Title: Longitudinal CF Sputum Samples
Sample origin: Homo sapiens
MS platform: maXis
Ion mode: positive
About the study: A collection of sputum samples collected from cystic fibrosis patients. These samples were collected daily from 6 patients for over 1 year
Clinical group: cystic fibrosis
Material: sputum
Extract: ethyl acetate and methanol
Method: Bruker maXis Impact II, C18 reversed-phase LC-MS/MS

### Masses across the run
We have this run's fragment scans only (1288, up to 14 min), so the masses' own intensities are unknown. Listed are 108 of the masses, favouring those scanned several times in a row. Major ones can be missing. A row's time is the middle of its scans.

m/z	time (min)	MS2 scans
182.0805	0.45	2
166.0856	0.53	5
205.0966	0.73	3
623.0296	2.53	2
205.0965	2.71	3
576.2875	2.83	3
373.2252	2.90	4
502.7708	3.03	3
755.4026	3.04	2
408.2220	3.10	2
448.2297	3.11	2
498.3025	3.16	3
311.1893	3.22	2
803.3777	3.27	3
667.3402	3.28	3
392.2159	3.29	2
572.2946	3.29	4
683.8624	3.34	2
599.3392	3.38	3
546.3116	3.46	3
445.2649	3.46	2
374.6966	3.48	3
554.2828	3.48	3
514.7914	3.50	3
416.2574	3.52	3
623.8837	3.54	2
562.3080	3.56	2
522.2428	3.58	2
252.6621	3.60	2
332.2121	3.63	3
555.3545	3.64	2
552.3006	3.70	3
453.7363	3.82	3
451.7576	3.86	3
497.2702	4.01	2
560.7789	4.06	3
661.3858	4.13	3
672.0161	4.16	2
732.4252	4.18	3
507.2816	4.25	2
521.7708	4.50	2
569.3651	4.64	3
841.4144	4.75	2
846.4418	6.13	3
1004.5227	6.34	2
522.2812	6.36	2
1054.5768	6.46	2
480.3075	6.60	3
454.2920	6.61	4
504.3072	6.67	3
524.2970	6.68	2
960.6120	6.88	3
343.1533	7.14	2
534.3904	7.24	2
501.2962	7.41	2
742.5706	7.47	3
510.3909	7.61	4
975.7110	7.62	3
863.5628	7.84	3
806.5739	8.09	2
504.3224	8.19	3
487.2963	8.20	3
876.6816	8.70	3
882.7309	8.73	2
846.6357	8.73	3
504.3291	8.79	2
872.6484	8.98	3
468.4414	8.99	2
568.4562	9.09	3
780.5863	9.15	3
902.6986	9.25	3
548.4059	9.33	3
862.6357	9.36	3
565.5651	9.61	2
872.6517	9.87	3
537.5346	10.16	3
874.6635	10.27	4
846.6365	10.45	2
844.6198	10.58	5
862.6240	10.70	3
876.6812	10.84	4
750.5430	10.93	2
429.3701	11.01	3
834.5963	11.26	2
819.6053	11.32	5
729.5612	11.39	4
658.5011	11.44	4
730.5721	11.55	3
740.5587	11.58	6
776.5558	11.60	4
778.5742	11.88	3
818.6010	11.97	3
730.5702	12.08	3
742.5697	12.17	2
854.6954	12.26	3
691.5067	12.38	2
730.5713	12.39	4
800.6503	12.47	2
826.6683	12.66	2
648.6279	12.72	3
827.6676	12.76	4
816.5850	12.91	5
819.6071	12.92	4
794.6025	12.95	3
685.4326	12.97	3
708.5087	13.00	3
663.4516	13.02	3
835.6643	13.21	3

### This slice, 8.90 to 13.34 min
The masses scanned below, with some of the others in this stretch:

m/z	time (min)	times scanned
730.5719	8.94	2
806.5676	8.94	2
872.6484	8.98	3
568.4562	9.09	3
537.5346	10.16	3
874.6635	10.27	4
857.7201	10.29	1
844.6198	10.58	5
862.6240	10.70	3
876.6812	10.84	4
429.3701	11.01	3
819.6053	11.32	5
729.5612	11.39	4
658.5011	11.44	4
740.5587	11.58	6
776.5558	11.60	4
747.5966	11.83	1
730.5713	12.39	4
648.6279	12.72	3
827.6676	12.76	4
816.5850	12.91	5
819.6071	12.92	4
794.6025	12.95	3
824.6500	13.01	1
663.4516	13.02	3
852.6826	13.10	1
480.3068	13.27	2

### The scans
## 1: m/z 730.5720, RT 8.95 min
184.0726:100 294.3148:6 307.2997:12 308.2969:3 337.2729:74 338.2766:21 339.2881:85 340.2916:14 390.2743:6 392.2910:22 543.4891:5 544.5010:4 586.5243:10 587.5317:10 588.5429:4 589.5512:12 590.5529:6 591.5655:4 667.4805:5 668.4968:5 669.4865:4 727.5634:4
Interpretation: Composition C41H81NO7P+; not identified further.
Annotated peaks:
m/z 668.4968 C38H71NO6P+
m/z 591.5655 C39H75O3+ loss of C2H6NO4P
m/z 589.5512 C39H73O3+ loss of C2H8NO4P
m/z 588.5429 C35H75NO3P+ loss of C6H6O4
m/z 543.4891 C33H68O3P+ loss of C8H13NO4
m/z 390.2743 C20H41NO4P+
m/z 339.2881 C21H39O3+
m/z 337.2729 C21H37O3+
m/z 307.2997 C21H39O+
m/z 294.3148 C20H40N+

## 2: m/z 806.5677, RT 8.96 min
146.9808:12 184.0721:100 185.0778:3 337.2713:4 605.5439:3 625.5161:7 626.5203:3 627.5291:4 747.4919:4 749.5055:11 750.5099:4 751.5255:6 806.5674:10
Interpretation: C46H81NO8P+; most likely C46H80NO8P as [M+H]+. No structure assigned. Likely class: Glycerophospholipids.
Annotated peaks:
m/z 806.5674 precursor
m/z 751.5255 C43H76O8P+ loss of C3H5N
m/z 749.5055 C43H74O8P+ loss of C3H7N

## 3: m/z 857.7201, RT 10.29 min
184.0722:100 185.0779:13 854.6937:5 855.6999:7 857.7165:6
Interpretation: Best ion formula, uncertain: C50H99NO7P+. What was isolated is the M+1 isotope of that ion.

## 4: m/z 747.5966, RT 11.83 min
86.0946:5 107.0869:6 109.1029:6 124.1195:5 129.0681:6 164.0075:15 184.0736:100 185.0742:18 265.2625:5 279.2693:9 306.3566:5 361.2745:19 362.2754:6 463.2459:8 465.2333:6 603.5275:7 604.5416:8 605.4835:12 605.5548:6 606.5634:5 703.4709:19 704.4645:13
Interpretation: Best ion formula, uncertain: C41H84N2O7P+.
Annotated peaks:
m/z 605.5548 C38H73N2O3+
m/z 605.4835 C34H70O6P+ loss of C7H14N2O
m/z 604.5416 C35H75NO4P+ loss of C6H9NO3
m/z 265.2625 C17H33N2+
m/z 129.0681 C10H9+

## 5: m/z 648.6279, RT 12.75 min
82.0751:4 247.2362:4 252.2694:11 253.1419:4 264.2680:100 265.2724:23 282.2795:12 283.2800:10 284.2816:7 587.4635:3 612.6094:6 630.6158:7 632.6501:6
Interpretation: Level 3: Cer 18:1;O2/24:1 | C42H81NO3 | [M+H]+.
Annotated peaks:
m/z 630.6158 C42H80NO2+ loss of H2O
m/z 264.2680 C18H34N+

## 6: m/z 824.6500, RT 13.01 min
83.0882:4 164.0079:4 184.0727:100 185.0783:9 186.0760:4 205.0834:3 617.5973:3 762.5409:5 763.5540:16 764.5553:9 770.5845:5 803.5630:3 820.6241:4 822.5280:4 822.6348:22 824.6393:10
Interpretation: Lipid: PC O-40:4 (C48H90NO7P, [M+H]+).

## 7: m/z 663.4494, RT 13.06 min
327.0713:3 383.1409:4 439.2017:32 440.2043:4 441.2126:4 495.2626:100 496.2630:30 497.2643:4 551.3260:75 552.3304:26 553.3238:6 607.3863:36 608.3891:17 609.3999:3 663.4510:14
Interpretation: C42H63O4P, seen as [M+H]+. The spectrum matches Tris(2,4-di-tert-butylphenyl)phosphate, CC(C)(C)c1ccc(OP(=O)(Oc2ccc(C(C)(C)C)cc2C(C)(C)C)Oc2ccc(C(C)(C)C)cc2C(C)(C)C)c(C(C)(C)C)c1 (MSI level 2).
Annotated peaks:
m/z 663.4510 precursor
m/z 609.3999 C38H58O4P+ loss of C4H6
m/z 551.3260 C34H48O4P+ loss of C8H16
m/z 495.2626 C30H40O4P+ loss of C12H24
m/z 439.2017 C26H32O4P+
m/z 383.1409 C22H24O4P+

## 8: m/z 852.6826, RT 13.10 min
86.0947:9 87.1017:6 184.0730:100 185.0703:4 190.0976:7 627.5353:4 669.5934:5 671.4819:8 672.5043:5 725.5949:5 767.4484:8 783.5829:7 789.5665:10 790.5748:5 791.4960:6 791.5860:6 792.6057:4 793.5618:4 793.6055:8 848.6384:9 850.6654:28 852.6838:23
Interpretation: [M+H]+ of PC O-42:4, C50H94NO7P.
Annotated peaks:
m/z 852.6838 precursor
m/z 793.6055 C47H86O7P+ loss of C3H9N
m/z 725.5949 C47H82O3P+

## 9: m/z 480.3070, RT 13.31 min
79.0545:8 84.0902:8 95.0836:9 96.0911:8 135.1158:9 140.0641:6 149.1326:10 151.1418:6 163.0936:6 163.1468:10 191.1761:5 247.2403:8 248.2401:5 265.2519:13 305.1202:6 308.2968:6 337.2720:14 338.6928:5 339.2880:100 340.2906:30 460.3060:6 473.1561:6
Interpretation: Level 3: LPE 18:1 | C23H46NO7P | [M+H]+.
Annotated peaks:
m/z 339.2880 C21H39O3+ loss of C2H8NO4P
m/z 337.2720 C21H37O3+
m/z 265.2519 C18H33O+
m/z 247.2403 C18H31+
m/z 163.1468 C12H19+
m/z 149.1326 C11H17+
m/z 135.1158 C10H15+
m/z 79.0545 C6H7+

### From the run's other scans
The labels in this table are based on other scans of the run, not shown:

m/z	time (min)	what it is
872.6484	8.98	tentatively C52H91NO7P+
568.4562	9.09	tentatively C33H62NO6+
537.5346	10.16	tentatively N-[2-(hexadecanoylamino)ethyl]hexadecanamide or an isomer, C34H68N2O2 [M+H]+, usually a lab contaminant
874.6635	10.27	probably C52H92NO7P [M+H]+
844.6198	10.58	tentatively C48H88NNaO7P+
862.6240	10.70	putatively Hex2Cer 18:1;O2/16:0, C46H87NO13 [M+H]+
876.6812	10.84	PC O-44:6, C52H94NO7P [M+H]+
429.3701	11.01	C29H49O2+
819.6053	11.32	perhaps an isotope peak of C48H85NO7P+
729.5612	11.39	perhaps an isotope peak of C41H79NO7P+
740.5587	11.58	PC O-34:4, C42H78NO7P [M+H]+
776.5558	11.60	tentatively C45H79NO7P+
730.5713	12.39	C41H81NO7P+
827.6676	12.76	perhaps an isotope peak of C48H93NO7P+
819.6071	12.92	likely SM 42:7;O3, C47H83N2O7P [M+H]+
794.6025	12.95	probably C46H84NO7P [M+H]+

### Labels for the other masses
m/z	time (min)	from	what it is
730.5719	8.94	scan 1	C41H81NO7P+
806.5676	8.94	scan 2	probably C46H80NO8P [M+H]+
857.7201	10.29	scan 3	perhaps an isotope peak of C50H99NO7P+
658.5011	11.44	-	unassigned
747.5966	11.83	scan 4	tentatively C41H84N2O7P+
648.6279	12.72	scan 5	Cer 18:1;O2/24:1, C42H81NO3 [M+H]+
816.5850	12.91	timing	probably [M+Na]+ of the molecule that gives 794.6025 (C46H84NO7P)
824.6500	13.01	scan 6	PC O-40:4, C48H90NO7P [M+H]+
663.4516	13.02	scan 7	putatively Tris(2,4-di-tert-butylphenyl)phosphate, C42H63O4P [M+H]+, usually a lab contaminant
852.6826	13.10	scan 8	PC O-42:4, C50H94NO7P [M+H]+
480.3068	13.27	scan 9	LPE 18:1, C23H46NO7P [M+H]+

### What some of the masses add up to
- At 12.95 min, 2 masses probably come from one molecule, C46H84NO7P: 794.6025 [M+H]+ and 816.5850 [M+Na]+.